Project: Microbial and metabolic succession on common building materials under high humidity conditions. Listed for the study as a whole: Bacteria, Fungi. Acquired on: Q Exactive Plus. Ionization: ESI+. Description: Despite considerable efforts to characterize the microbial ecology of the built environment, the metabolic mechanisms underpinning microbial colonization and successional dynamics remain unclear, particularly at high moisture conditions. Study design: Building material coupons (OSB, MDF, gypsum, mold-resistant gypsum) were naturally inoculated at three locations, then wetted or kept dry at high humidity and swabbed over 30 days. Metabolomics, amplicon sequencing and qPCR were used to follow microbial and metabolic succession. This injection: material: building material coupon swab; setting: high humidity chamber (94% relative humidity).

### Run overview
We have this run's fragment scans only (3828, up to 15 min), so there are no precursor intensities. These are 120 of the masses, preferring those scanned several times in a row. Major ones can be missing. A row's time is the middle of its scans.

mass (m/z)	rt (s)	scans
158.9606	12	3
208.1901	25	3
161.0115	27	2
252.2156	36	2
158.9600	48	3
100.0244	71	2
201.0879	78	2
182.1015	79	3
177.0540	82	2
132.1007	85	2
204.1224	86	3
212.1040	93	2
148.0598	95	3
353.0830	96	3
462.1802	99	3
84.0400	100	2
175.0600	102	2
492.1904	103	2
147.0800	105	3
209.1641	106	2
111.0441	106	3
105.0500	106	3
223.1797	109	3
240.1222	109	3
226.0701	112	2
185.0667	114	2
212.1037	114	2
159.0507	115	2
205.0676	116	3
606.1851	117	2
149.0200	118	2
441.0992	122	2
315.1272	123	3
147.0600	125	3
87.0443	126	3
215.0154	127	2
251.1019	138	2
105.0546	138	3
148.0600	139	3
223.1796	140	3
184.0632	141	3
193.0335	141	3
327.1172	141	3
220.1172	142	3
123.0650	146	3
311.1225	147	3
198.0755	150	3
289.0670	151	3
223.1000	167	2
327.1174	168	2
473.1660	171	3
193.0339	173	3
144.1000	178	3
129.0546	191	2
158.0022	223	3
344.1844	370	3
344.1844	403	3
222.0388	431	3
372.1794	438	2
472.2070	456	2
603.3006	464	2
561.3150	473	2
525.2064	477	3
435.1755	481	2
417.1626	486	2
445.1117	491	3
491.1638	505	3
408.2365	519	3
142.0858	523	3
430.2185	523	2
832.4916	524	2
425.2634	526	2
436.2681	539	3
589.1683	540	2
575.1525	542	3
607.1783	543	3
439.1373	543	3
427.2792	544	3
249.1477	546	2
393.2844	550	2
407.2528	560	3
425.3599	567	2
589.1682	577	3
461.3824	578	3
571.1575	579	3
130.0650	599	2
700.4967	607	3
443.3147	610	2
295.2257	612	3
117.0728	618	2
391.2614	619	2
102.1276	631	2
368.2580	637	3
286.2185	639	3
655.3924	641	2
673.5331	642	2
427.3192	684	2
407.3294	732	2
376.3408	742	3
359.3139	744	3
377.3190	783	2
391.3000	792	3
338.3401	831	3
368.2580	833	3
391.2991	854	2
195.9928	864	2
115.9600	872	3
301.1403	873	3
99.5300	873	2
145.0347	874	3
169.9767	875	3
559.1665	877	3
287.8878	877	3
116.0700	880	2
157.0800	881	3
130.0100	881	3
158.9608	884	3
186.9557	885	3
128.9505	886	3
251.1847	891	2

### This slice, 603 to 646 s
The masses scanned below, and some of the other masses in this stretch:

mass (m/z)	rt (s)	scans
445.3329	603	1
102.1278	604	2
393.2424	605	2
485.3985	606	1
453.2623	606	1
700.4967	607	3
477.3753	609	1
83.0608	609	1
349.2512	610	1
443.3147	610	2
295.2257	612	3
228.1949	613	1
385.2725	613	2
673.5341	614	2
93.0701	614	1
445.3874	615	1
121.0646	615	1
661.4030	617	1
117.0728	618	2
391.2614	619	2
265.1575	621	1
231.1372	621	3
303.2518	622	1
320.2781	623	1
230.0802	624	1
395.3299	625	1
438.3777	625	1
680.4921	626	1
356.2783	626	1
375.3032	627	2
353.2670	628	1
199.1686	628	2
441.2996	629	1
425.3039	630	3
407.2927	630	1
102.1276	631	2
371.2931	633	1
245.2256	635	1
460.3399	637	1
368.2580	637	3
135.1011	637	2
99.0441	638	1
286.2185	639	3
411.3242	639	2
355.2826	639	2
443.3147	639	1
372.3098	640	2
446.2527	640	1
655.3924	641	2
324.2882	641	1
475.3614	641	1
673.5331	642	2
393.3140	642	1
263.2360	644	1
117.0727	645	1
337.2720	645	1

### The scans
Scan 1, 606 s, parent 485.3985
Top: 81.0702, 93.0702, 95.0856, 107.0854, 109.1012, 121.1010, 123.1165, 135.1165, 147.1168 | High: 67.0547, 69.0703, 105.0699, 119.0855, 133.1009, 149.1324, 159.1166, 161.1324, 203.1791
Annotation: C32H53O3+; most likely C32H52O3 as [M+H]+. No structure assigned. Likely class: Prenol lipids.
Chance of each structure for C32H52O3 [M+H]+:
- CC(=O)OC1CCC2(C)C(CCC3(C)C2CCC2C4C5OCC4(CCC5(C)C)CCC23C)C1(C)C: 7%
- CC(=O)OC1CCC2(C)C3=C(CCC2C1(C)C)C1(C)CCC(C(C)CCC(=O)C(C)C)C1(C)CC3: 6%
- CC(=O)OC1CCC23CC24CCC2(C)C(C(C)CCC(=O)C(C)C)CCC2(C)C4CCC3C1(C)C: 3%
- CC(=O)OC1CC(C)(C)C2CCC3(C)C(CCC4C5C6OCC5(CCC6(C)C)CCC43C)C2(C)C1: 3%
- other: 81%
Fragment ions:
- m/z 203.1791 C15H23+
- m/z 161.1324 C12H17+
- m/z 159.1166 C12H15+
- m/z 149.1324 C11H17+
- m/z 147.1168 C11H15+
- m/z 135.1165 C10H15+
- m/z 133.1009 C10H13+
- m/z 123.1165 C9H15+
- m/z 121.1010 C9H13+
- m/z 119.0855 C9H11+
- m/z 109.1012 C8H13+
- m/z 107.0854 C8H11+
- m/z 105.0699 C8H9+
- m/z 95.0856 C7H11+
- m/z 93.0702 C7H9+
- m/z 81.0702 C6H9+
- m/z 69.0703 C5H9+
- m/z 67.0547 C5H7+

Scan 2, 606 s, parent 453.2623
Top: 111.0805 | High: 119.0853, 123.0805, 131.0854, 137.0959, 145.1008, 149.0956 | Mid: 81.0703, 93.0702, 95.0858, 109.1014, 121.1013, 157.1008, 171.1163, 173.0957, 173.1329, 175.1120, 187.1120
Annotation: Composition C28H37O5+; not identified further.
Fragment ions:
- m/z 187.1120 C13H15O+
- m/z 175.1120 C12H15O+
- m/z 173.1329 C13H17+
- m/z 173.0957 C12H13O+
- m/z 171.1163 C13H15+
- m/z 157.1008 C12H13+
- m/z 149.0956 C10H13O+
- m/z 145.1008 C11H13+
- m/z 137.0959 C9H13O+
- m/z 131.0854 C10H11+
- m/z 123.0805 C8H11O+
- m/z 121.1013 C9H13+
- m/z 119.0853 C9H11+
- m/z 111.0805 C7H11O+
- m/z 109.1014 C8H13+
- m/z 95.0858 C7H11+
- m/z 93.0702 C7H9+
- m/z 81.0703 C6H9+

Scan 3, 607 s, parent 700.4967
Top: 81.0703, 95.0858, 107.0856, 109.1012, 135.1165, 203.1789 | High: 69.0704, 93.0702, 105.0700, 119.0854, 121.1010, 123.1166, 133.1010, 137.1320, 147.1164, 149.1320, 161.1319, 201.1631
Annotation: C38H70NO10+; most likely C38H66O10 as [M+NH4]+. No structure assigned. Likely class: Prenol lipids.
Fragment ions:
- m/z 203.1789 C15H23+
- m/z 201.1631 C15H21+
- m/z 161.1319 C12H17+
- m/z 149.1320 C11H17+
- m/z 147.1164 C11H15+
- m/z 137.1320 C10H17+
- m/z 135.1165 C10H15+
- m/z 133.1010 C10H13+
- m/z 123.1166 C9H15+
- m/z 121.1010 C9H13+
- m/z 119.0854 C9H11+
- m/z 109.1012 C8H13+
- m/z 107.0856 C8H11+
- m/z 105.0700 C8H9+
- m/z 95.0858 C7H11+
- m/z 93.0702 C7H9+
- m/z 81.0703 C6H9+
- m/z 69.0704 C5H9+

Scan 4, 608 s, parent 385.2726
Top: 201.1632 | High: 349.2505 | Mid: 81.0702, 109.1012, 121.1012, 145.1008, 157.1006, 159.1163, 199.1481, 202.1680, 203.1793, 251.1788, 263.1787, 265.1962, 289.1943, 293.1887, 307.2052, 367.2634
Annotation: Composition C25H37O3+; not identified further.
Fragment ions:
- m/z 367.2634 C25H35O2+
- m/z 307.2052 C22H27O+
- m/z 289.1943 C22H25+
- m/z 265.1962 C20H25+
- m/z 251.1788 C19H23+
- m/z 203.1793 C15H23+
- m/z 201.1632 C15H21+
- m/z 199.1481 C15H19+
- m/z 159.1163 C12H15+
- m/z 157.1006 C12H13+
- m/z 145.1008 C11H13+
- m/z 121.1012 C9H13+
- m/z 109.1012 C8H13+
- m/z 81.0702 C6H9+

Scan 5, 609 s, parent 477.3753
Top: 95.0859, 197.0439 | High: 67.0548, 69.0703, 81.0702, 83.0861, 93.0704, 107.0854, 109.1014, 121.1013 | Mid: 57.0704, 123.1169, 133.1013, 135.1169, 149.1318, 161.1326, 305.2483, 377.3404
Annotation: Small ions: 161.1326 C12H17+, 149.1318 C11H17+, 135.1169 C10H15+, 133.1013 C10H13+, 123.1169 C9H15+, 121.1013 C9H13+, 109.1014 C8H13+, 107.0854 C8H11+, 95.0859 C7H11+, 93.0704 C7H9+, 83.0861 C6H11+, 81.0702 C6H9+, 69.0703 C5H9+, 67.0548 C5H7+, 57.0704 C4H9+.

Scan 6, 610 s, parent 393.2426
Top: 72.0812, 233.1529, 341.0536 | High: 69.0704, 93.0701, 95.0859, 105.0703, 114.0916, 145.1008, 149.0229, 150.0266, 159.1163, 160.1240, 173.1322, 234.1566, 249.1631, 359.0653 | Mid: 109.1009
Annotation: Small ions: 173.1322 C13H17+, 159.1163 C12H15+, 145.1008 C11H13+, 114.0916 C6H12NO+, 109.1009 C8H13+, 105.0703 C8H9+, 95.0859 C7H11+, 93.0701 C7H9+, 72.0812 C4H10N+, 69.0704 C5H9+.

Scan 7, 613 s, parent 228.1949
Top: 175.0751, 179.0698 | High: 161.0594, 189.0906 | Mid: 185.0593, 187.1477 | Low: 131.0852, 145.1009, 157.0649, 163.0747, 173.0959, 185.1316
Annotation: Ion formula probably C13H26NO2+. Much of the strong signal is not assigned to this ion.

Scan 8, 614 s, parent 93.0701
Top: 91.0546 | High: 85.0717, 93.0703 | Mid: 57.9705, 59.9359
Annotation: Composition C7H9+; not identified further. Possibly formed in the source.

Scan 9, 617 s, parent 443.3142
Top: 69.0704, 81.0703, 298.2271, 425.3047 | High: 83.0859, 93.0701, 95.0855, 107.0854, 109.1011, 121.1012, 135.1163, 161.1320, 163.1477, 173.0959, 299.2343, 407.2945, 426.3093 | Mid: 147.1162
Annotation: Composition C28H43O4+; not identified further.
Fragment ions:
- m/z 425.3047 C28H41O3+
- m/z 407.2945 C28H39O2+
- m/z 173.0959 C12H13O+
- m/z 163.1477 C12H19+
- m/z 161.1320 C12H17+
- m/z 147.1162 C11H15+
- m/z 135.1163 C10H15+
- m/z 121.1012 C9H13+
- m/z 109.1011 C8H13+
- m/z 107.0854 C8H11+
- m/z 95.0855 C7H11+
- m/z 93.0701 C7H9+
- m/z 83.0859 C6H11+
- m/z 81.0703 C6H9+
- m/z 69.0704 C5H9+

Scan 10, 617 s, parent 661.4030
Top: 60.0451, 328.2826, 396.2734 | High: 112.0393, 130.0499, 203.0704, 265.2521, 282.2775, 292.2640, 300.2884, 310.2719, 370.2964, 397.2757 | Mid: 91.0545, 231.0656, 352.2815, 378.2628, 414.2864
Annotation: Small ions: 130.0499 C5H8NO3+, 112.0393 C5H6NO2+, 91.0545 C7H7+, 60.0451 C2H6NO+.

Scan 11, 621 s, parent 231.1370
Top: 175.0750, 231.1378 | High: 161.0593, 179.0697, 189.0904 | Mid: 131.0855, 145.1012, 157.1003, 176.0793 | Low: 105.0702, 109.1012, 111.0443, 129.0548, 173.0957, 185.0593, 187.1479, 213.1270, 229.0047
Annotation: Composition C15H19O2+; not identified further.
Fragment ions:
- m/z 231.1378 precursor
- m/z 189.0904 C12H13O2+
- m/z 175.0750 C11H11O2+
- m/z 161.0593 C10H9O2+
- m/z 157.1003 C12H13+
- m/z 145.1012 C11H13+
- m/z 131.0855 C10H11+

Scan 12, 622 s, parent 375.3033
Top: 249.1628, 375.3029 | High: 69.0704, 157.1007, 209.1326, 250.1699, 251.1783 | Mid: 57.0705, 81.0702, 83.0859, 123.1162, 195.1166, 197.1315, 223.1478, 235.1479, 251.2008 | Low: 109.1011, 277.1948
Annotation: Composition C28H39+; not identified further.
Fragment ions:
- m/z 375.3029 precursor
- m/z 277.1948 C21H25+
- m/z 251.1783 C19H23+
- m/z 249.1628 C19H21+
- m/z 235.1479 C18H19+
- m/z 223.1478 C17H19+
- m/z 209.1326 C16H17+
- m/z 197.1315 C15H17+
- m/z 195.1166 C15H15+
- m/z 157.1007 C12H13+
- m/z 123.1162 C9H15+
- m/z 109.1011 C8H13+
- m/z 83.0859 C6H11+
- m/z 81.0702 C6H9+
- m/z 69.0704 C5H9+
- m/z 57.0705 C4H9+

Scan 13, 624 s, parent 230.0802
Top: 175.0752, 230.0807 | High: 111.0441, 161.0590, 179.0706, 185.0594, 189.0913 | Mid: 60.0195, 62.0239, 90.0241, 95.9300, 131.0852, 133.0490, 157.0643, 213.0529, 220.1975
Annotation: Ion formula probably C13H12NO3+.
Fragment ions:
- m/z 230.0807 precursor
- m/z 185.0594 C12H9O2+
- m/z 175.0752 C11H11O2+
- m/z 161.0590 C10H9O2+
- m/z 157.0643 C11H9O+
- m/z 131.0852 C10H11+
- m/z 111.0441 C6H7O2+
- m/z 62.0239 CH4NO2+

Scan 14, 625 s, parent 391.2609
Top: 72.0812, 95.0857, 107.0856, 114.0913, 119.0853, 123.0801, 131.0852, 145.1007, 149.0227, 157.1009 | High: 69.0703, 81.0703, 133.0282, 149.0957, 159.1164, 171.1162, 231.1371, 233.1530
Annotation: Small ions: 171.1162 C13H15+, 159.1164 C12H15+, 157.1009 C12H13+, 145.1007 C11H13+, 131.0852 C10H11+, 119.0853 C9H11+, 114.0913 C6H12NO+, 107.0856 C8H11+, 95.0857 C7H11+, 81.0703 C6H9+, 72.0812 C4H10N+, 69.0703 C5H9+. Candidate ion formulas, none certain: C19H39N2O4S+ 0.25.

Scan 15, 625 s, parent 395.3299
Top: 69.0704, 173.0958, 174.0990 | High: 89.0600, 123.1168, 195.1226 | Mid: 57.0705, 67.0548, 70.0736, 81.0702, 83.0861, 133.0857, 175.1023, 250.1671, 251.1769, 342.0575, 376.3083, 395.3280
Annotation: Small ions: 123.1168 C9H15+, 89.0600 C4H9O2+, 83.0861 C6H11+, 81.0702 C6H9+, 69.0704 C5H9+, 67.0548 C5H7+, 57.0705 C4H9+. Possible markers: 89.0600 (polyethylene glycol unit).

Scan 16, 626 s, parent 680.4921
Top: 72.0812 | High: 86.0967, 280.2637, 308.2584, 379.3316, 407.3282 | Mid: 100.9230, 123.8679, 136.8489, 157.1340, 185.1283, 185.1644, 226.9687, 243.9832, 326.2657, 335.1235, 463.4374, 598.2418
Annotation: Ion formula probably C33H71NNaO11+. Another ion of the same compound would help confirm this.
Fragment ions:
- m/z 326.2657 C17H37NNaO3+
- m/z 308.2584 C19H34NO2+
- m/z 280.2637 C18H34NO+
- m/z 86.0967 C5H12N+
- m/z 72.0812 C4H10N+

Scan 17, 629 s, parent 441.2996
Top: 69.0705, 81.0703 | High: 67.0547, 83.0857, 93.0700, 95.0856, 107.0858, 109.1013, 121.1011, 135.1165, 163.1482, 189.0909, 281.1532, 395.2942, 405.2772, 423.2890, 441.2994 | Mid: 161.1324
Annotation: Composition C28H41O4+; not identified further.
Fragment ions:
- m/z 441.2994 precursor
- m/z 423.2890 C28H39O3+
- m/z 405.2772 C28H37O2+
- m/z 395.2942 C27H39O2+
- m/z 281.1532 C19H21O2+
- m/z 189.0909 C12H13O2+
- m/z 163.1482 C12H19+
- m/z 161.1324 C12H17+
- m/z 135.1165 C10H15+
- m/z 121.1011 C9H13+
- m/z 109.1013 C8H13+
- m/z 107.0858 C8H11+
- m/z 95.0856 C7H11+
- m/z 93.0700 C7H9+
- m/z 83.0857 C6H11+
- m/z 81.0703 C6H9+
- m/z 69.0705 C5H9+
- m/z 67.0547 C5H7+

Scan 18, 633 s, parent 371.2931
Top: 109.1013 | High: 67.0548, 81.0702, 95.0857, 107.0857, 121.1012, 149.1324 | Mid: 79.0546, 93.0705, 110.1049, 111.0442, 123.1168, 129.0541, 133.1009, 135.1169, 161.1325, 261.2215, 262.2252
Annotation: Composition C25H39O2+; not identified further.
Fragment ions:
- m/z 261.2215 C18H29O+
- m/z 161.1325 C12H17+
- m/z 149.1324 C11H17+
- m/z 135.1169 C10H15+
- m/z 133.1009 C10H13+
- m/z 123.1168 C9H15+
- m/z 121.1012 C9H13+
- m/z 111.0442 C6H7O2+
- m/z 109.1013 C8H13+
- m/z 107.0857 C8H11+
- m/z 95.0857 C7H11+
- m/z 93.0705 C7H9+
- m/z 81.0702 C6H9+
- m/z 79.0546 C6H7+
- m/z 67.0548 C5H7+

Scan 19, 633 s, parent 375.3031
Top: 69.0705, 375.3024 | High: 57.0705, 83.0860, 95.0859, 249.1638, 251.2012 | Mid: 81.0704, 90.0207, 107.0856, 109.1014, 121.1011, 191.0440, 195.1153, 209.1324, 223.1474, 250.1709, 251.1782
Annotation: Composition C28H39+; not identified further.
Fragment ions:
- m/z 375.3024 precursor
- m/z 251.1782 C19H23+
- m/z 250.1709 C19H22+•
- m/z 249.1638 C19H21+
- m/z 223.1474 C17H19+
- m/z 209.1324 C16H17+
- m/z 121.1011 C9H13+
- m/z 109.1014 C8H13+
- m/z 107.0856 C8H11+
- m/z 95.0859 C7H11+
- m/z 83.0860 C6H11+
- m/z 81.0704 C6H9+
- m/z 69.0705 C5H9+
- m/z 57.0705 C4H9+

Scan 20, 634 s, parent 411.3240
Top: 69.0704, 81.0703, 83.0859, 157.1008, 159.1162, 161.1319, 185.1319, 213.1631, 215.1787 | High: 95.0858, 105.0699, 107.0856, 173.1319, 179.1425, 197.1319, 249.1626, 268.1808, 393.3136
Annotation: Composition C28H43O2+; not identified further.
Fragment ions:
- m/z 393.3136 C28H41O+
- m/z 268.1808 C19H24O+•
- m/z 215.1787 C16H23+
- m/z 213.1631 C16H21+
- m/z 197.1319 C15H17+
- m/z 185.1319 C14H17+
- m/z 179.1425 C12H19O+
- m/z 173.1319 C13H17+
- m/z 161.1319 C12H17+
- m/z 159.1162 C12H15+
- m/z 157.1008 C12H13+
- m/z 107.0856 C8H11+
- m/z 105.0699 C8H9+
- m/z 95.0858 C7H11+
- m/z 83.0859 C6H11+
- m/z 81.0703 C6H9+
- m/z 69.0704 C5H9+

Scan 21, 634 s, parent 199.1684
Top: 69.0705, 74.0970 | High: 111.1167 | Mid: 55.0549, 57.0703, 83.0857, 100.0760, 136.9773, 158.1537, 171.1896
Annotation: C12H23O2+; most likely C12H22O2 as [M+H]+. No structure assigned.
Fragment ions:
- m/z 111.1167 C8H15+
- m/z 83.0857 C6H11+
- m/z 69.0705 C5H9+
- m/z 57.0703 C4H9+
- m/z 55.0549 C4H7+

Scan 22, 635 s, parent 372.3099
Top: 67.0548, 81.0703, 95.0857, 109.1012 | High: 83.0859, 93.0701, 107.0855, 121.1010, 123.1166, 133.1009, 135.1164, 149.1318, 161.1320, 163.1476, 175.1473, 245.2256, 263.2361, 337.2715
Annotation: MG 18:2, C21H38O4, [M+NH4]+ (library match). Double-bond position and branching are not determined.
Fragment ions:
- m/z 263.2361 C18H31O+
- m/z 245.2256 C18H29+
- m/z 175.1473 C13H19+
- m/z 163.1476 C12H19+
- m/z 161.1320 C12H17+
- m/z 149.1318 C11H17+
- m/z 135.1164 C10H15+
- m/z 133.1009 C10H13+
- m/z 123.1166 C9H15+
- m/z 121.1010 C9H13+
- m/z 109.1012 C8H13+
- m/z 107.0855 C8H11+
- m/z 95.0857 C7H11+
- m/z 93.0701 C7H9+
- m/z 83.0859 C6H11+
- m/z 81.0703 C6H9+

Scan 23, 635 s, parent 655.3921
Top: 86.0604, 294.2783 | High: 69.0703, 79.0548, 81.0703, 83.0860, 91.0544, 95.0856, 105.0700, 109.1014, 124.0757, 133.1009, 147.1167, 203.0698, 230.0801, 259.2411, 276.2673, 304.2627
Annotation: Small ions: 147.1167 C11H15+, 133.1009 C10H13+, 124.0757 C7H10NO+, 109.1014 C8H13+, 105.0700 C8H9+, 95.0856 C7H11+, 91.0544 C7H7+, 86.0604 C4H8NO+, 83.0860 C6H11+, 81.0703 C6H9+, 79.0548 C6H7+, 69.0703 C5H9+. Possible markers: 91.0544 (benzyl or tropylium).

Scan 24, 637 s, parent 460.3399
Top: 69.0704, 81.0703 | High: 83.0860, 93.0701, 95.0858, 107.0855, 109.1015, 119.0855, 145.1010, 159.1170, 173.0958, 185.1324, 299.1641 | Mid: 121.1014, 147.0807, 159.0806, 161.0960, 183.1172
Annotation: C28H46NO4+; most likely C28H42O4 as [M+NH4]+. No structure assigned.
Fragment ions:
- m/z 185.1324 C14H17+
- m/z 183.1172 C14H15+
- m/z 173.0958 C12H13O+
- m/z 161.0960 C11H13O+
- m/z 159.1170 C12H15+
- m/z 159.0806 C11H11O+
- m/z 147.0807 C10H11O+
- m/z 145.1010 C11H13+
- m/z 121.1014 C9H13+
- m/z 119.0855 C9H11+
- m/z 109.1015 C8H13+
- m/z 107.0855 C8H11+
- m/z 95.0858 C7H11+
- m/z 93.0701 C7H9+
- m/z 83.0860 C6H11+
- m/z 81.0703 C6H9+
- m/z 69.0704 C5H9+

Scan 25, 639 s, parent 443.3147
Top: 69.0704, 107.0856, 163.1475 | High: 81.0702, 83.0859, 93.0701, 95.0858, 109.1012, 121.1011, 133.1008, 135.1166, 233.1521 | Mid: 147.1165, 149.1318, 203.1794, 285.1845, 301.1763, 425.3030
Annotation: Elutes with scan 24, and together they fit one molecule, C28H42O4, as [M+NH4]+ there and [M+H]+ here. So this ion is probably C28H43O4+.
Fragment ions:
- m/z 425.3030 C28H41O3+
- m/z 163.1475 C12H19+
- m/z 149.1318 C11H17+
- m/z 147.1165 C11H15+
- m/z 135.1166 C10H15+
- m/z 133.1008 C10H13+
- m/z 121.1011 C9H13+
- m/z 109.1012 C8H13+
- m/z 107.0856 C8H11+
- m/z 95.0858 C7H11+
- m/z 93.0701 C7H9+
- m/z 83.0859 C6H11+
- m/z 81.0702 C6H9+
- m/z 69.0704 C5H9+

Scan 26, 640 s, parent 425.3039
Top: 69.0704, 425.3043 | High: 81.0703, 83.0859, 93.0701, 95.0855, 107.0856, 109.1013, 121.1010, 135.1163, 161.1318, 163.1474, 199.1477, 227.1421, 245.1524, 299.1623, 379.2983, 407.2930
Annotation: Composition C28H41O3+; not identified further.
Fragment ions:
- m/z 425.3043 precursor
- m/z 407.2930 C28H39O2+
- m/z 379.2983 C27H39O+
- m/z 245.1524 C16H21O2+
- m/z 227.1421 C16H19O+
- m/z 199.1477 C15H19+
- m/z 163.1474 C12H19+
- m/z 161.1318 C12H17+
- m/z 135.1163 C10H15+
- m/z 121.1010 C9H13+
- m/z 109.1013 C8H13+
- m/z 107.0856 C8H11+
- m/z 95.0855 C7H11+
- m/z 93.0701 C7H9+
- m/z 83.0859 C6H11+
- m/z 81.0703 C6H9+
- m/z 69.0704 C5H9+

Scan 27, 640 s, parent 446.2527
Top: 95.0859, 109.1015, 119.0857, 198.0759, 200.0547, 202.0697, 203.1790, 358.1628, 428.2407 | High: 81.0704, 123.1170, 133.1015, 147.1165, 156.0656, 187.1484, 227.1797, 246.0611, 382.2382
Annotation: Level 2: C25H35NO6 | [M+H]+ | CC=C(C)C1C=CC2CC(C)CC(C)C2C1C(O)=C1C(=O)NC(CC(C)(O)C(=O)O)C1=O.
Fragment ions:
- m/z 428.2407 C25H34NO5+
- m/z 382.2382 C24H32NO3+
- m/z 227.1797 C17H23+
- m/z 203.1790 C15H23+
- m/z 200.0547 C8H10NO5+
- m/z 198.0759 C9H12NO4+
- m/z 187.1484 C14H19+
- m/z 156.0656 C7H10NO3+
- m/z 147.1165 C11H15+
- m/z 133.1015 C10H13+
- m/z 123.1170 C9H15+
- m/z 119.0857 C9H11+
- m/z 109.1015 C8H13+
- m/z 95.0859 C7H11+

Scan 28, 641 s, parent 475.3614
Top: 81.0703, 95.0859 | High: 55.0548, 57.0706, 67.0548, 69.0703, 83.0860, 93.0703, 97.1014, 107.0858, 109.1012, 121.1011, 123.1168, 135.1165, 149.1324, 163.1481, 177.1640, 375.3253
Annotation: Candidate ion formulas, none certain: C26H51O7+ 0.83. Top candidate: [M+H]+ of C26H50O7. Assuming C26H51O7+: assigned ions: 375.3253 C25H43O2+, 177.1640 C13H21+, 163.1481 C12H19+, 149.1324 C11H17+, 135.1165 C10H15+, 123.1168 C9H15+, 121.1011 C9H13+, 109.1012 C8H13+, 107.0858 C8H11+, 97.1014 C7H13+, 95.0859 C7H11+, 93.0703 C7H9+, 83.0860 C6H11+, 81.0703 C6H9+, 69.0703 C5H9+, 67.0548 C5H7+, 57.0706 C4H9+, 55.0548 C4H7+.

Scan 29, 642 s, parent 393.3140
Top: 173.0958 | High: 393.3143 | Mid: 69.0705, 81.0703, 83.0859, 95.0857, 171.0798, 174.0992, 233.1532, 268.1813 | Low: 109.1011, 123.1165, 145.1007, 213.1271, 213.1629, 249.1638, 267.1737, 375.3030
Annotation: Composition C28H41O+; not identified further.
Fragment ions:
- m/z 393.3143 precursor
- m/z 173.0958 C12H13O+
- m/z 171.0798 C12H11O+
- m/z 95.0857 C7H11+
- m/z 83.0859 C6H11+
- m/z 81.0703 C6H9+
- m/z 69.0705 C5H9+

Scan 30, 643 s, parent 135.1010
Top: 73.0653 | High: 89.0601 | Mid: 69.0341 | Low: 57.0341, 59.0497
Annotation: Composition C6H15O3+; not identified further.
Fragment ions:
- m/z 89.0601 C4H9O2+
- m/z 73.0653 C4H9O+
- m/z 69.0341 C4H5O+

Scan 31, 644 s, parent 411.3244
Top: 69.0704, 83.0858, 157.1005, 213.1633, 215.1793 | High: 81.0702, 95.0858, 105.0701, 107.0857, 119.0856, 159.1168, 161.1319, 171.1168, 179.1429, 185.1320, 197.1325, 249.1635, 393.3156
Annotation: Composition C28H43O2+; not identified further.
Fragment ions:
- m/z 393.3156 C28H41O+
- m/z 215.1793 C16H23+
- m/z 213.1633 C16H21+
- m/z 197.1325 C15H17+
- m/z 185.1320 C14H17+
- m/z 179.1429 C12H19O+
- m/z 171.1168 C13H15+
- m/z 161.1319 C12H17+
- m/z 159.1168 C12H15+
- m/z 157.1005 C12H13+
- m/z 119.0856 C9H11+
- m/z 107.0857 C8H11+
- m/z 105.0701 C8H9+
- m/z 95.0858 C7H11+
- m/z 83.0858 C6H11+
- m/z 81.0702 C6H9+
- m/z 69.0704 C5H9+

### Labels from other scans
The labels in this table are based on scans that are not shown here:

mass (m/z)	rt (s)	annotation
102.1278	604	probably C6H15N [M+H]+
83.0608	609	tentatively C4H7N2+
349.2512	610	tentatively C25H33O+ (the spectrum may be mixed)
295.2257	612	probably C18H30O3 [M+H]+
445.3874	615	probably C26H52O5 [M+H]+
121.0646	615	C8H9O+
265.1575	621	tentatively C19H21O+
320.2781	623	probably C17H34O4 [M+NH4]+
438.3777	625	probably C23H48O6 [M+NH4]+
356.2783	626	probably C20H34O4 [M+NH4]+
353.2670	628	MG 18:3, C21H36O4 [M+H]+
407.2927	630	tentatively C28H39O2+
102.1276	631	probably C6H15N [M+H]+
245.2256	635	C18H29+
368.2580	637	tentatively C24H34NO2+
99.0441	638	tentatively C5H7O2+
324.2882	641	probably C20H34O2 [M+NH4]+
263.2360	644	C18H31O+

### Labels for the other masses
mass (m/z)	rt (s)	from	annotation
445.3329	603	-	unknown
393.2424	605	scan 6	unknown
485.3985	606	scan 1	probably C32H52O3 [M+H]+
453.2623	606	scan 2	C28H37O5+
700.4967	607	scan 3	probably C38H66O10 [M+NH4]+
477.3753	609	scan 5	unknown
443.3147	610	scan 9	C28H43O4+
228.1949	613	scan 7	tentatively C13H26NO2+ (the spectrum may be mixed)
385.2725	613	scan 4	C25H37O3+
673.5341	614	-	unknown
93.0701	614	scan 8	probably C7H9+
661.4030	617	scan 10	unknown
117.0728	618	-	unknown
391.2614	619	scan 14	unknown
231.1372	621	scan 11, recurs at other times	C15H19O2+ (perhaps background, or a peak's tail)
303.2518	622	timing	probably [M+H]+ of the molecule that gives 320.2781 (C17H34O4)
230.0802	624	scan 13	tentatively C13H12NO3+
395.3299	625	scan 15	unknown
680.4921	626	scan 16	tentatively C33H71NNaO11+
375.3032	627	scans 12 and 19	C28H39+
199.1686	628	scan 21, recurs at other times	probably C12H22O2 [M+H]+ (perhaps background, or a peak's tail)
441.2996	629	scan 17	C28H41O4+
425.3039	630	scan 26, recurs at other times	C28H41O3+ (perhaps background, or a peak's tail)
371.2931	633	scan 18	C25H39O2+
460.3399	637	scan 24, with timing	probably [M+NH4]+ of the molecule that gives 443.3147 (C28H42O4)
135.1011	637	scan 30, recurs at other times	C6H15O3+ (perhaps background, or a peak's tail)
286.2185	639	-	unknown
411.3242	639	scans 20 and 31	C28H43O2+
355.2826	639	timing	probably [M+H]+ of the molecule that gives 372.3098 (putatively MG 18:2)
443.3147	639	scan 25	probably C28H42O4 [M+H]+
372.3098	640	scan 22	putatively MG 18:2, C21H38O4 [M+NH4]+
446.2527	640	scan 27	putatively CC=C(C)C1C=CC2CC(C)CC(C)C2C1C(O)=C1C(=O)NC(CC(C)(O)C(=O)O)C1=O, C25H35NO6 [M+H]+
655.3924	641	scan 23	unknown
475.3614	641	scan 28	unknown
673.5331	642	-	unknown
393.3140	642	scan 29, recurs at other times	C28H41O+ (perhaps background, or a peak's tail)
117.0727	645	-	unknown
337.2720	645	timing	probably [M+H-H2O]+ of the molecule that gives 372.3098 (putatively MG 18:2)

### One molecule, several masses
- At 623 s, 2 masses probably come from one molecule, C17H34O4: 320.2781 [M+NH4]+ and 303.2518 [M+H]+.
- At 639 s, 2 masses probably come from one molecule, C28H42O4: 443.3147 [M+H]+ and 460.3399 [M+NH4]+.
- At 640 s, 3 masses probably come from one molecule, putatively MG 18:2 (C21H38O4): 372.3098 [M+NH4]+, 355.2826 [M+H]+ and 337.2720 [M+H-H2O]+.